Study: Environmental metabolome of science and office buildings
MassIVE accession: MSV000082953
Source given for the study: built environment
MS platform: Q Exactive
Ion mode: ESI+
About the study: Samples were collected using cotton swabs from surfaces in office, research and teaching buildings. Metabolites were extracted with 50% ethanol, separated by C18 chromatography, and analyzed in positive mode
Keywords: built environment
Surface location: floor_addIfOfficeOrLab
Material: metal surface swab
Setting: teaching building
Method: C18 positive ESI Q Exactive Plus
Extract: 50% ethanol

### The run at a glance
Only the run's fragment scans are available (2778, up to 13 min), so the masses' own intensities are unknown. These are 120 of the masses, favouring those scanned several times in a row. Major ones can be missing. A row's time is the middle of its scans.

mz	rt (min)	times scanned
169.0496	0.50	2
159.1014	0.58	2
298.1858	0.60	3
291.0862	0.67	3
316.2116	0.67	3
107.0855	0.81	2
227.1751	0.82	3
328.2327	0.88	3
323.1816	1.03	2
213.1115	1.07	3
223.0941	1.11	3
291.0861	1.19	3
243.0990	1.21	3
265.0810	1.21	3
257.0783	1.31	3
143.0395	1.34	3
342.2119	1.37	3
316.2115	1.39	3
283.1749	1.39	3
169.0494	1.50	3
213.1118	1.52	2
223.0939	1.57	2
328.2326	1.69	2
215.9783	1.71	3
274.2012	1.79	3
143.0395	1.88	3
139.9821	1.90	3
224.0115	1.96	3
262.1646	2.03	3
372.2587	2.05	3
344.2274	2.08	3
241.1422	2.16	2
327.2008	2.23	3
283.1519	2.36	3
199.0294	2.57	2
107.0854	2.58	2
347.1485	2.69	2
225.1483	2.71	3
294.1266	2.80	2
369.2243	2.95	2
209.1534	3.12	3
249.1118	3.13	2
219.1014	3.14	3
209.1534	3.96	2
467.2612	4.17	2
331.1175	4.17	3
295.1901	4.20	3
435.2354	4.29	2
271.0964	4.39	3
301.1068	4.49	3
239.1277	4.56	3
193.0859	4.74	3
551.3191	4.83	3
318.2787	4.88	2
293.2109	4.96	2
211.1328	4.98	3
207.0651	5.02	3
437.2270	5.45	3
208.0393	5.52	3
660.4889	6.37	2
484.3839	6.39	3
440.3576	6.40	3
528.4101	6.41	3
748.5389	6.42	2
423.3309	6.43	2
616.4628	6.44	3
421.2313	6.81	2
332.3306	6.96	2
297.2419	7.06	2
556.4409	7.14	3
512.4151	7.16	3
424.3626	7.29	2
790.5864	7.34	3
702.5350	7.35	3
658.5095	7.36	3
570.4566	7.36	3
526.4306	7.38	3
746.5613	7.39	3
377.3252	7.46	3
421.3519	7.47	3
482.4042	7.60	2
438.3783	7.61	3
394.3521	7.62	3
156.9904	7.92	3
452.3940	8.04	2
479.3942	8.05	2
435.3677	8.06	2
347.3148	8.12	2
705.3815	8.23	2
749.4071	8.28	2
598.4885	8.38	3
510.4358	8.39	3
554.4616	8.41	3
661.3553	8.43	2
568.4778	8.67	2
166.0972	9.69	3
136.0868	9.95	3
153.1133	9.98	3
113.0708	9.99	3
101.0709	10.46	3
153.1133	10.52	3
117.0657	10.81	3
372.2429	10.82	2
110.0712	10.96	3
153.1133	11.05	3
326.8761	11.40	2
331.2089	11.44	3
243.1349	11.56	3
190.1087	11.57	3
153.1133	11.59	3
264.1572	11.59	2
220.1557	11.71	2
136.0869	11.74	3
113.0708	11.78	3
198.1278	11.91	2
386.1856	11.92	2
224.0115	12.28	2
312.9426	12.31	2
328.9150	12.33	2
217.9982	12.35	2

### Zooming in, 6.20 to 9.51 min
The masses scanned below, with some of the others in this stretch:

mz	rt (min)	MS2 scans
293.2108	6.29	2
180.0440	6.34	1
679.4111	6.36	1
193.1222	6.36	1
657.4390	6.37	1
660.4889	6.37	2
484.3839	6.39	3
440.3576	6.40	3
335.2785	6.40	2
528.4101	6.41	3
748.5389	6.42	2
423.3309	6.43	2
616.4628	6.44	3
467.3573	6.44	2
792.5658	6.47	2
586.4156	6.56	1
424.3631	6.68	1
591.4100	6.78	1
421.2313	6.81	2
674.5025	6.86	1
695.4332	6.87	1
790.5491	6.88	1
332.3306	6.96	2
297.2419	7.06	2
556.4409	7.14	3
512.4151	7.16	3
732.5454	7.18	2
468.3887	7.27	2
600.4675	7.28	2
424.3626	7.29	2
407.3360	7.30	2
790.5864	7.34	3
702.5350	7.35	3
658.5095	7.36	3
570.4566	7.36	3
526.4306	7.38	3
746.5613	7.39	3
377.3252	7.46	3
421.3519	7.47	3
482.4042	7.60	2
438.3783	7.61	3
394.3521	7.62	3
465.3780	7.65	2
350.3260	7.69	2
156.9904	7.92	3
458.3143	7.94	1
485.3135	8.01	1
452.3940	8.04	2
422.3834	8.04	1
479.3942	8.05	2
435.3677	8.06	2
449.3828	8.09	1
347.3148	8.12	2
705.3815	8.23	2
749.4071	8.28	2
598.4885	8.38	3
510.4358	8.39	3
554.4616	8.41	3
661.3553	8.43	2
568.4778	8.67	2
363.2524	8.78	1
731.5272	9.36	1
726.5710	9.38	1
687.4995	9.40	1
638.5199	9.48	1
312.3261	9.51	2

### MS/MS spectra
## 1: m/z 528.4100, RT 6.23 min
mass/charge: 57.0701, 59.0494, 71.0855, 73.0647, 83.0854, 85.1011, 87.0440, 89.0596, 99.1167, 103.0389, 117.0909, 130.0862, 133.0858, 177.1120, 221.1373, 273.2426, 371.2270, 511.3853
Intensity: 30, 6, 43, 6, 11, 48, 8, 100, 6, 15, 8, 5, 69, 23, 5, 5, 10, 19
Fragments: 177.1120 C8H17O4+, 133.0858 C6H13O3+, 89.0596 C4H9O2+, 85.1011 C6H13+, 71.0855 C5H11+, 57.0701 C4H9+. Tentatively CCCCCCCCCCOCCOCCOCCOCCOCCOCCOCCOCCO or a related isomer (C26H54O9, [M+NH4]+). Estimated probability 0.70.

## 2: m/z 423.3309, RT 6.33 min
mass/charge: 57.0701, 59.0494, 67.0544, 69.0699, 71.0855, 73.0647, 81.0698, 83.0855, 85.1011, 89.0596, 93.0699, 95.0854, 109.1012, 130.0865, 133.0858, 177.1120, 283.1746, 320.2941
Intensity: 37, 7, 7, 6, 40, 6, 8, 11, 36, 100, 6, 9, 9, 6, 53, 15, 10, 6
Assigned ions: 133.0858 C6H13O3+, 89.0596 C4H9O2+, 71.0855 C5H11+, 57.0701 C4H9+. Tentatively CCCCCCCCCCOCCOCCOCCOCCOCCOCCO or a related isomer (C22H46O7, [M+H]+). Estimated probability 0.57. Class: Organooxygen compounds.

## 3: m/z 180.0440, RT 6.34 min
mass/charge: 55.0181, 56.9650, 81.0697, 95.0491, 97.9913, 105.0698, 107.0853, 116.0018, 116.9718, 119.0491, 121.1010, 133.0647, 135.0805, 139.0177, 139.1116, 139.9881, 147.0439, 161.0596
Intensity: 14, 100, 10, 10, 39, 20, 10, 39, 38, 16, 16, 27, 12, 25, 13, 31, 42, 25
Fragments with one fitting formula: 105.0698 C8H9+, 55.0181 C3H3O+. No confident formula. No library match.

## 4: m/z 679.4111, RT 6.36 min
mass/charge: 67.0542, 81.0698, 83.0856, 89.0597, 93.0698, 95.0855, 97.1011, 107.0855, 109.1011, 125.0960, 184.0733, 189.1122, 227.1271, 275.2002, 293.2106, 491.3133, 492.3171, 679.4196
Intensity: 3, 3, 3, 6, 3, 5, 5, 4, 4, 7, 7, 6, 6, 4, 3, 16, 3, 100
Fragments with one fitting formula: 125.0960 C8H13O+, 107.0855 C8H11+, 97.1011 C7H13+, 95.0855 C7H11+, 89.0597 C4H9O2+. Possible markers: 89.0597 (polyethylene glycol unit). No confident formula. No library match.

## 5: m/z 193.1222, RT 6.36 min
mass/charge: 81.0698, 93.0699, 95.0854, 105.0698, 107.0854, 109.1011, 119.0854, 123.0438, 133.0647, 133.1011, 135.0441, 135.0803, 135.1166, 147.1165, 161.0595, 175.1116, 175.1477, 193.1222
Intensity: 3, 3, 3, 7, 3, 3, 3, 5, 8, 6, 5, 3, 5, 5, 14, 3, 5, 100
Losses from the precursor: H2O to 175.1116, CH2O2 to 147.1165, C2H4O2 to 133.1011. Fragments: 133.1011 C10H13+, 133.0647 C9H9O+, 105.0698 C8H9+. Composition C12H17O2+; not identified further. Estimated probability 1.00.

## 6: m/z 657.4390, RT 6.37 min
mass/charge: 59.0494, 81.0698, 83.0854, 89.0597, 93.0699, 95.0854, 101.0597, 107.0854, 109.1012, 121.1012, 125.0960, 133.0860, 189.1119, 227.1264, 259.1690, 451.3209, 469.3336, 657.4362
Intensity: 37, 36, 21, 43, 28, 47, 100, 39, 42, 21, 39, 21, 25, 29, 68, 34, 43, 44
Fragments with one fitting formula: 109.1012 C8H13+, 107.0854 C8H11+, 101.0597 C5H9O2+, 95.0854 C7H11+, 89.0597 C4H9O2+. Possible markers: 89.0597 (polyethylene glycol unit). No confident formula. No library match.

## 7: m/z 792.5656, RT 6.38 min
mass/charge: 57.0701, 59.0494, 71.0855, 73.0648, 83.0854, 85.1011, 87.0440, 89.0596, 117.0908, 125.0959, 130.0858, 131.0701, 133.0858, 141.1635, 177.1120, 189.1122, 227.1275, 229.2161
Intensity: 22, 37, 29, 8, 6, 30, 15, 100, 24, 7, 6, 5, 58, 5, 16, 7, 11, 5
Fragments: 133.0858 C6H13O3+, 89.0596 C4H9O2+. Tentatively CCCCCCCCCCOCCOCCOCCOCCOCCOCCOCCOCCOCCOCCOCCOCCOCCOCCO or a related isomer (C38H78O15, [M+NH4]+). Estimated probability 0.69.

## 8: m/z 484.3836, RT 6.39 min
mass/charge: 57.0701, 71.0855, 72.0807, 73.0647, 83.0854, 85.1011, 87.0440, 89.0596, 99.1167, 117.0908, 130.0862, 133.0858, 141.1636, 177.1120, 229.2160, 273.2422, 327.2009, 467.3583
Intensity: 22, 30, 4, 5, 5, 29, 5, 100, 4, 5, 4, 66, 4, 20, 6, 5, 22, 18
Losses from the precursor: NH3 to 467.3583. Fragment formulas: 133.0858 C6H13O3+, 89.0596 C4H9O2+, 71.0855 C5H11+. Tentatively CCCCCCCCCCOCCOCCOCCOCCOCCOCCOCCO or a related isomer (C24H50O8, [M+NH4]+). Estimated probability 0.67. Class: Organooxygen compounds.

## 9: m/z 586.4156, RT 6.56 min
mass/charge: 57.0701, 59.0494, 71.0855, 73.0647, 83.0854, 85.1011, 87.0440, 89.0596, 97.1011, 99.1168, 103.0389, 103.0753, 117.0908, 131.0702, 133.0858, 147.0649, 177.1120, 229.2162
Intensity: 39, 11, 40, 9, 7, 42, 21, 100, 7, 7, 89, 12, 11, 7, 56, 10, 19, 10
Assigned ions: 103.0389 C4H7O3+, 89.0596 C4H9O2+. Tentatively CCCCCCCCCCOCCOCCOCCOCCOCCOCCOCCOCCOCC(=O)O or a related isomer (C28H56O11, [M+NH4]+). Estimated probability 0.69.

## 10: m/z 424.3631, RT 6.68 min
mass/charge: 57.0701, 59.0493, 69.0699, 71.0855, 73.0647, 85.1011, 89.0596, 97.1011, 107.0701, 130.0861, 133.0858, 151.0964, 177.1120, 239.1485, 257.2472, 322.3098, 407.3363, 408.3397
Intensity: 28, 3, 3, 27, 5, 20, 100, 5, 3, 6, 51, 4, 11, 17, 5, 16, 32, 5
Losses from the precursor: NH3 to 407.3363. Assigned product ions: 407.3363 C22H47O6+, 71.0855 C5H11+, 57.0701 C4H9+. Tentatively Laureth-5, CCCCCCCCCCCCOCCOCCOCCOCCOCCO or a related isomer (C22H46O6, [M+NH4]+). Estimated probability 0.68. Class: Organooxygen compounds.

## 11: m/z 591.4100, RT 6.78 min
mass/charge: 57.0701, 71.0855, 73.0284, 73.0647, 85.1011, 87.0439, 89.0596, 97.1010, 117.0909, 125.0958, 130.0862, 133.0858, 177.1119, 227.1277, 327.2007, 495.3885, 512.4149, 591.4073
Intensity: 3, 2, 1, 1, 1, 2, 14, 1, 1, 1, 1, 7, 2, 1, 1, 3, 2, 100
Ion formula probably C29H60NaO10+. This ion alone may not settle the call. Estimated probability 0.54.

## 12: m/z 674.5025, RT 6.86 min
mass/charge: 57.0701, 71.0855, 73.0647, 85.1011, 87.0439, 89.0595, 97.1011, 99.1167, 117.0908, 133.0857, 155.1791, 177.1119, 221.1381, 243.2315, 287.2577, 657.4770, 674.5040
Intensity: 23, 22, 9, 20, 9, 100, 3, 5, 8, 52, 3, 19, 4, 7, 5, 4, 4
Fragments: 177.1119 C8H17O4+, 133.0857 C6H13O3+, 89.0595 C4H9O2+, 85.1011 C6H13+, 71.0855 C5H11+, 57.0701 C4H9+. Tentatively CCCCCCCCCCCOCCOCCOCCOCCOCCOCCOCCOCCOCCOCCOCCO or a related isomer (C33H68O12, [M+NH4]+). Estimated probability 0.65. Class: Organooxygen compounds.

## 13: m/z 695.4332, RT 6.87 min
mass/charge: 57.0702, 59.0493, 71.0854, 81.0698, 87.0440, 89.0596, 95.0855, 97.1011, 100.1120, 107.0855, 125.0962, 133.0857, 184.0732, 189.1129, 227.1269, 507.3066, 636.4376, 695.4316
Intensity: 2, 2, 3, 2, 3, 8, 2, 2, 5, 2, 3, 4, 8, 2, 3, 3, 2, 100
Elutes with scan 12, and the two masses fit one molecule, C33H68O12, as [M+NH4]+ there and [M+K]+ here. Going by this scan only: Fragments with one fitting formula: 133.0857 C6H13O3+, 125.0962 C8H13O+, 100.1120 C6H14N+, 89.0596 C4H9O2+, 87.0440 C4H7O2+. Possible markers: 133.0857 (polyethylene glycol unit), 89.0596 (polyethylene glycol unit). No confident formula. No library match.

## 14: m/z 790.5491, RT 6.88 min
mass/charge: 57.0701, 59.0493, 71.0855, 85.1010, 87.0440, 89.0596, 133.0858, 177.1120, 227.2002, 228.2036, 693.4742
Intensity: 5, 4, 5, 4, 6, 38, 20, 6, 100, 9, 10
Fragment formulas: 227.2002 C14H27O2+, 133.0858 C6H13O3+, 89.0596 C4H9O2+, 87.0440 C4H7O2+. Likely CCCCCCCCCCCC(=O)OCCOCCOCCOCCOCCOCCOCCOCCOCCOCCOCCOCCOCCO or a close isomer (C38H76O15, [M+NH4]+). Estimated probability 0.71. Class: Fatty Acyls.

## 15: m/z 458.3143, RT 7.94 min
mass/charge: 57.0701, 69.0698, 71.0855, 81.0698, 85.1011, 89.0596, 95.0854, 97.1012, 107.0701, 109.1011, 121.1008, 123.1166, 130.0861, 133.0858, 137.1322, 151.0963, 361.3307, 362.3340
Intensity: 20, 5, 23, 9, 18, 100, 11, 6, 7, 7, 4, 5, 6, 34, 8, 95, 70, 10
Peaks explained: 151.0963 C6H15O4+, 89.0596 C4H9O2+. C21H48NO7S+; most likely C21H44O7S as [M+NH4]+. No structure assigned. Estimated probability 0.76.
Candidates for C21H44O7S [M+NH4]+, with the chance of each: 2-[2-(2-pentadecoxyethoxy)ethoxy]ethyl hydrogen sulfate, CCCCCCCCCCCCCCCOCCOCCOCCOS(=O)(=O)O (0.43) | none of these (0.57)

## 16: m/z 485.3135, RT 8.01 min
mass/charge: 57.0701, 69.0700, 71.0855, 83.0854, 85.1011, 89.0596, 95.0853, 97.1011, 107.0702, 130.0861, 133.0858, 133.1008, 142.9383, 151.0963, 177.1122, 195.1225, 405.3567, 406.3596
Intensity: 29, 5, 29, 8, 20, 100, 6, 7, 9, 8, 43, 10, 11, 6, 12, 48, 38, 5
Losses from the precursor: SO3 to 405.3567. Assigned ions: 195.1225 C8H19O5+, 133.0858 C6H13O3+, 89.0596 C4H9O2+. Ion formula probably C23H49O8S+. Estimated probability 0.67.
Candidates for C23H48O8S [M+H]+, with the chance of each: CCCCCCCCCCCCCCCOCCOCCOCCOCCOS(=O)(=O)O (0.40) | none of these (0.60)

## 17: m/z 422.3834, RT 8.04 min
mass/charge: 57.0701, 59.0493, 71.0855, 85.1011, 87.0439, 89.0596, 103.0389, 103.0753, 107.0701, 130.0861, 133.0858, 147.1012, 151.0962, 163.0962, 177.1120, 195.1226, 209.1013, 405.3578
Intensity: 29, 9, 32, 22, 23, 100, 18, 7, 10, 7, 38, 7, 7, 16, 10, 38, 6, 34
Losses from the precursor: NH3 to 405.3578. Fragment formulas: 405.3578 C23H49O5+, 195.1226 C8H19O5+, 71.0855 C5H11+. Tentatively 2-[2-[2-(2-pentadecoxyethoxy)ethoxy]ethoxy]ethanol, CCCCCCCCCCCCCCCOCCOCCOCCOCCO or a related isomer (C23H48O5, [M+NH4]+). Estimated probability 0.68.

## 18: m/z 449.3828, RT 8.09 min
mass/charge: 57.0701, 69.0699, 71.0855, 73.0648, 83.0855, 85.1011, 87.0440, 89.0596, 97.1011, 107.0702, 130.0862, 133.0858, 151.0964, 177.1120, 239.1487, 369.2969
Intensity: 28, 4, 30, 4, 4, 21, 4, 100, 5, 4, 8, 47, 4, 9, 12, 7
Assigned product ions: 239.1487 C10H23O6+, 85.1011 C6H13+, 71.0855 C5H11+, 57.0701 C4H9+. Tentatively CCCCCCCCCCCCCCCOCCOCCOCCOCCOCCO or a related isomer (C25H52O6, [M+H]+). Estimated probability 0.63.

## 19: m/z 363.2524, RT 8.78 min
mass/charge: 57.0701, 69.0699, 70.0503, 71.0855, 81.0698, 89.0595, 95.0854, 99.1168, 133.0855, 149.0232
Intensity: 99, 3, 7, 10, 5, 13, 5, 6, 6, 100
Peaks explained: 149.0232 C8H5O3+, 57.0701 C4H9+. Tentatively Diheptyl phthalate, CCCCCCCOC(=O)c1ccccc1C(=O)OCCCCCCC or a related isomer (C22H34O4, [M+H]+). Estimated probability 0.63. Class: Benzene and substituted derivatives.

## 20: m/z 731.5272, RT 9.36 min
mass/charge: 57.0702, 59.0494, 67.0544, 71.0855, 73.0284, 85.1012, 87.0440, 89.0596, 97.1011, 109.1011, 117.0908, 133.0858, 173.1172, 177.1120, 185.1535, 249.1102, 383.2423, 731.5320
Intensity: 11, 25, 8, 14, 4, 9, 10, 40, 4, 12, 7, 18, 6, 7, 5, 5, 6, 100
Fragments with one fitting formula: 133.0858 C6H13O3+, 109.1011 C8H13+, 89.0596 C4H9O2+, 71.0855 C5H11+, 59.0494 C3H7O+. Possible markers: 133.0858 (polyethylene glycol unit), 89.0596 (polyethylene glycol unit). Formula candidates: C40H75O11+, score 0.12. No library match.

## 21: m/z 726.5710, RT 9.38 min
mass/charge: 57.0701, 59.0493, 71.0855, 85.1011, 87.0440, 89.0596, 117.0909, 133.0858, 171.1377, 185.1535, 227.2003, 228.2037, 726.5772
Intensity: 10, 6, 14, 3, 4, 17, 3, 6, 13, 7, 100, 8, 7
Fragment formulas: 227.2003 C14H27O2+, 71.0855 C5H11+. Likely CCCCCCCCCCCC(=O)OCCOCCOCCOCCOCCOCCOCCOCCOCCOCCCCCCCC or a close isomer (C38H76O11, [M+NH4]+). Estimated probability 0.73.

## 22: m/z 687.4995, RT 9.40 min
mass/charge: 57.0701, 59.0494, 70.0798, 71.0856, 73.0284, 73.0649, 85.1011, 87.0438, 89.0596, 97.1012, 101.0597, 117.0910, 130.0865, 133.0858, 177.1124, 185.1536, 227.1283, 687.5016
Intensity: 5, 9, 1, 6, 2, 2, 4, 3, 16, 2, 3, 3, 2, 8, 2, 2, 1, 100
Fragments with one fitting formula: 133.0858 C6H13O3+, 89.0596 C4H9O2+, 71.0856 C5H11+, 59.0494 C3H7O+, 57.0701 C4H9+. Possible markers: 133.0858 (polyethylene glycol unit), 89.0596 (polyethylene glycol unit). No confident formula. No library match.

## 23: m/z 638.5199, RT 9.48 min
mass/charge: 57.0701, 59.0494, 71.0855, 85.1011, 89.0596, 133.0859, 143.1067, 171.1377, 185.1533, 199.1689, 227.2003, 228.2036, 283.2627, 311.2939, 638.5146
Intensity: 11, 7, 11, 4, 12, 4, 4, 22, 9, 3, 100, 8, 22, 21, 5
Formula candidates: C34H72NO9+, score 0.73. The first would be C34H68O9 as [M+NH4]+. Assuming C34H72NO9+: peaks explained: 311.2939 C20H39O2+, 283.2627 C18H35O2+, 227.2003 C14H27O2+, 171.1377 C10H19O2+. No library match.

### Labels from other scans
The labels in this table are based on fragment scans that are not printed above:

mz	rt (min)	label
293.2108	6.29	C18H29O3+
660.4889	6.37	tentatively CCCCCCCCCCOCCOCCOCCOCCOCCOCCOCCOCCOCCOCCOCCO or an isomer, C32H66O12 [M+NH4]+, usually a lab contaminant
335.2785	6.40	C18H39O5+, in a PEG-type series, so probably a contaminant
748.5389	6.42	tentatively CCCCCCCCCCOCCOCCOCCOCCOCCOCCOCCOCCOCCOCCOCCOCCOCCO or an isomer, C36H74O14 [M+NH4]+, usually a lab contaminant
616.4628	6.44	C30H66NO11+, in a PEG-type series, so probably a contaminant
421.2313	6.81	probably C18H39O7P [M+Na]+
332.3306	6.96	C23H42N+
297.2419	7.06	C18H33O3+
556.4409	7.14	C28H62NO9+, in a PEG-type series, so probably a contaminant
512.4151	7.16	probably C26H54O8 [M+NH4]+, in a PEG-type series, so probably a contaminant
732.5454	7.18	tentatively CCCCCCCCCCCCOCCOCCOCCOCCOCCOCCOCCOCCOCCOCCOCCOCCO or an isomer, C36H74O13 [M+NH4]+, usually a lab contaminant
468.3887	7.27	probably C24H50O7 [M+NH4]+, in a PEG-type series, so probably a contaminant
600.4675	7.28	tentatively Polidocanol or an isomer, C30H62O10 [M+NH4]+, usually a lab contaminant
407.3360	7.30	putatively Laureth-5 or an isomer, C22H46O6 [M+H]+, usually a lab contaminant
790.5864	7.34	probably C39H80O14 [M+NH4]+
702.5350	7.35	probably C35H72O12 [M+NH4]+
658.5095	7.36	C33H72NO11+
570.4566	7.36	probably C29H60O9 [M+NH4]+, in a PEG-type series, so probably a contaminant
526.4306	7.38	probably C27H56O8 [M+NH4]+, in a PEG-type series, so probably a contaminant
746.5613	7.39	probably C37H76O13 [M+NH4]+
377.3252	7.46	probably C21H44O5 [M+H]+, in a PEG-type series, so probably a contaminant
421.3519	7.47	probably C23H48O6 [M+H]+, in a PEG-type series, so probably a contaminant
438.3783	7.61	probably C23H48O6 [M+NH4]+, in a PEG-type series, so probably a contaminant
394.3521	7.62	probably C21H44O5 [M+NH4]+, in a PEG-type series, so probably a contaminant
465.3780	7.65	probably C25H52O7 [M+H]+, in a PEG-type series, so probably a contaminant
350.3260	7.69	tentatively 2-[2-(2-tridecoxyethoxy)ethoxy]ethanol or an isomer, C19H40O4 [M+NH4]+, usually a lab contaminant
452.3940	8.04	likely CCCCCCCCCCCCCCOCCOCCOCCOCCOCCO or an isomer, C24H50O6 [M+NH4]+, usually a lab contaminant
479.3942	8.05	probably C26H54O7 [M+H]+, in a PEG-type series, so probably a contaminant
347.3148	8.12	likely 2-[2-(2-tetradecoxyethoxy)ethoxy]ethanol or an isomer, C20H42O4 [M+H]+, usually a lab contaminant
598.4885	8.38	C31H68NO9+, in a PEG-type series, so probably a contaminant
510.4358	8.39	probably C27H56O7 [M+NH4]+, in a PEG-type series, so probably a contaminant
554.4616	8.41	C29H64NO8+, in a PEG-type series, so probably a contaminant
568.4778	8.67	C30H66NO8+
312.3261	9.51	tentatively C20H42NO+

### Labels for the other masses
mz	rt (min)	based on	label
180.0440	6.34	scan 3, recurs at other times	no label (perhaps background, or a peak's tail)
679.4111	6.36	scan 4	no label
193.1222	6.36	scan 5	C12H17O2+
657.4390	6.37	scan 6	no label
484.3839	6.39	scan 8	tentatively CCCCCCCCCCOCCOCCOCCOCCOCCOCCOCCO or an isomer, C24H50O8 [M+NH4]+, usually a lab contaminant
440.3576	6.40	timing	probably [M+NH4]+ of the molecule that gives 423.3309 (tentatively CCCCCCCCCCOCCOCCOCCOCCOCCOCCO or an isomer), usually a lab contaminant
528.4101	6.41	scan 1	tentatively CCCCCCCCCCOCCOCCOCCOCCOCCOCCOCCOCCO or an isomer, C26H54O9 [M+NH4]+, usually a lab contaminant
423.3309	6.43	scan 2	tentatively CCCCCCCCCCOCCOCCOCCOCCOCCOCCO or an isomer, C22H46O7 [M+H]+, usually a lab contaminant
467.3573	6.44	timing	probably [M+H]+ of the molecule that gives 484.3839 (tentatively CCCCCCCCCCOCCOCCOCCOCCOCCOCCOCCO or an isomer), usually a lab contaminant
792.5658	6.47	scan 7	tentatively CCCCCCCCCCOCCOCCOCCOCCOCCOCCOCCOCCOCCOCCOCCOCCOCCOCCO or an isomer, C38H78O15 [M+NH4]+, usually a lab contaminant
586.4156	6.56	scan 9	tentatively CCCCCCCCCCOCCOCCOCCOCCOCCOCCOCCOCCOCC(=O)O or an isomer, C28H56O11 [M+NH4]+, usually a lab contaminant
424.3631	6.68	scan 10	tentatively Laureth-5 or an isomer, C22H46O6 [M+NH4]+, usually a lab contaminant
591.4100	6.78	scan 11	tentatively C29H60NaO10+
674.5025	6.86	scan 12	tentatively CCCCCCCCCCCOCCOCCOCCOCCOCCOCCOCCOCCOCCOCCOCCO or an isomer, C33H68O12 [M+NH4]+, usually a lab contaminant
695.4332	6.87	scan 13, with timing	probably [M+K]+ of the molecule that gives 674.5025 (C33H68O12), usually a lab contaminant
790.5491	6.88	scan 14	likely CCCCCCCCCCCC(=O)OCCOCCOCCOCCOCCOCCOCCOCCOCCOCCOCCOCCOCCO or an isomer, C38H76O15 [M+NH4]+, usually a lab contaminant
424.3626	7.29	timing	probably [M+NH4]+ of the molecule that gives 407.3360 (putatively Laureth-5 or an isomer), usually a lab contaminant
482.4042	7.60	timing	probably [M+NH4]+ of the molecule that gives 465.3780 (C25H52O7), in a PEG-type series, so probably a contaminant
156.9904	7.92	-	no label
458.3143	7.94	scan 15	probably C21H44O7S [M+NH4]+
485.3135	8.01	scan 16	tentatively C23H49O8S+
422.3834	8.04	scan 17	tentatively 2-[2-[2-(2-pentadecoxyethoxy)ethoxy]ethoxy]ethanol or an isomer, C23H48O5 [M+NH4]+, usually a lab contaminant
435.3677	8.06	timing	probably [M+H]+ of the molecule that gives 452.3940 (likely CCCCCCCCCCCCCCOCCOCCOCCOCCOCCO or an isomer), usually a lab contaminant
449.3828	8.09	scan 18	tentatively CCCCCCCCCCCCCCCOCCOCCOCCOCCOCCO or an isomer, C25H52O6 [M+H]+, usually a lab contaminant
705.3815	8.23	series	likely an ethoxylated polymer, one of a series 44.026 Da apart in neutral mass
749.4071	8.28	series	likely an ethoxylated polymer, one of a series 44.026 Da apart in neutral mass
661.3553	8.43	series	likely an ethoxylated polymer, one of a series 44.026 Da apart in neutral mass
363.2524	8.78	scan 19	tentatively Diheptyl phthalate or an isomer, C22H34O4 [M+H]+, usually a lab contaminant
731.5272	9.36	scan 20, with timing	probably [M+Na]+ of the molecule that gives 726.5710 (C38H76O11), usually a lab contaminant
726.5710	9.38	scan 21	likely CCCCCCCCCCCC(=O)OCCOCCOCCOCCOCCOCCOCCOCCOCCOCCCCCCCC or an isomer, C38H76O11 [M+NH4]+, usually a lab contaminant
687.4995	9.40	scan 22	no label
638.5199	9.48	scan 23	no label

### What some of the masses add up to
- At 6.39 min, 2 masses probably come from one molecule, tentatively CCCCCCCCCCOCCOCCOCCOCCOCCOCCOCCO or an isomer (C24H50O8), usually a lab contaminant: 484.3839 [M+NH4]+ and 467.3573 [M+H]+.
- At 6.43 min, 2 masses probably come from one molecule, tentatively CCCCCCCCCCOCCOCCOCCOCCOCCOCCO or an isomer (C22H46O7), usually a lab contaminant: 423.3309 [M+H]+ and 440.3576 [M+NH4]+.
- At 6.86 min, 2 masses probably come from one molecule, tentatively CCCCCCCCCCCOCCOCCOCCOCCOCCOCCOCCOCCOCCOCCOCCO or an isomer (C33H68O12), usually a lab contaminant: 674.5025 [M+NH4]+ and 695.4332 [M+K]+.
- At 7.30 min, 2 masses probably come from one molecule, putatively Laureth-5 or an isomer (C22H46O6), usually a lab contaminant: 407.3360 [M+H]+ and 424.3626 [M+NH4]+.
- At 7.65 min, 2 masses probably come from one molecule, C25H52O7, in a PEG-type series, so probably a contaminant: 465.3780 [M+H]+ and 482.4042 [M+NH4]+.
- At 8.04 min, 2 masses probably come from one molecule, likely CCCCCCCCCCCCCCOCCOCCOCCOCCOCCO or an isomer (C24H50O6), usually a lab contaminant: 452.3940 [M+NH4]+ and 435.3677 [M+H]+.
- At 9.38 min, 2 masses probably come from one molecule, likely CCCCCCCCCCCC(=O)OCCOCCOCCOCCOCCOCCOCCOCCOCCOCCCCCCCC or an isomer (C38H76O11), usually a lab contaminant: 726.5710 [M+NH4]+ and 731.5272 [M+Na]+.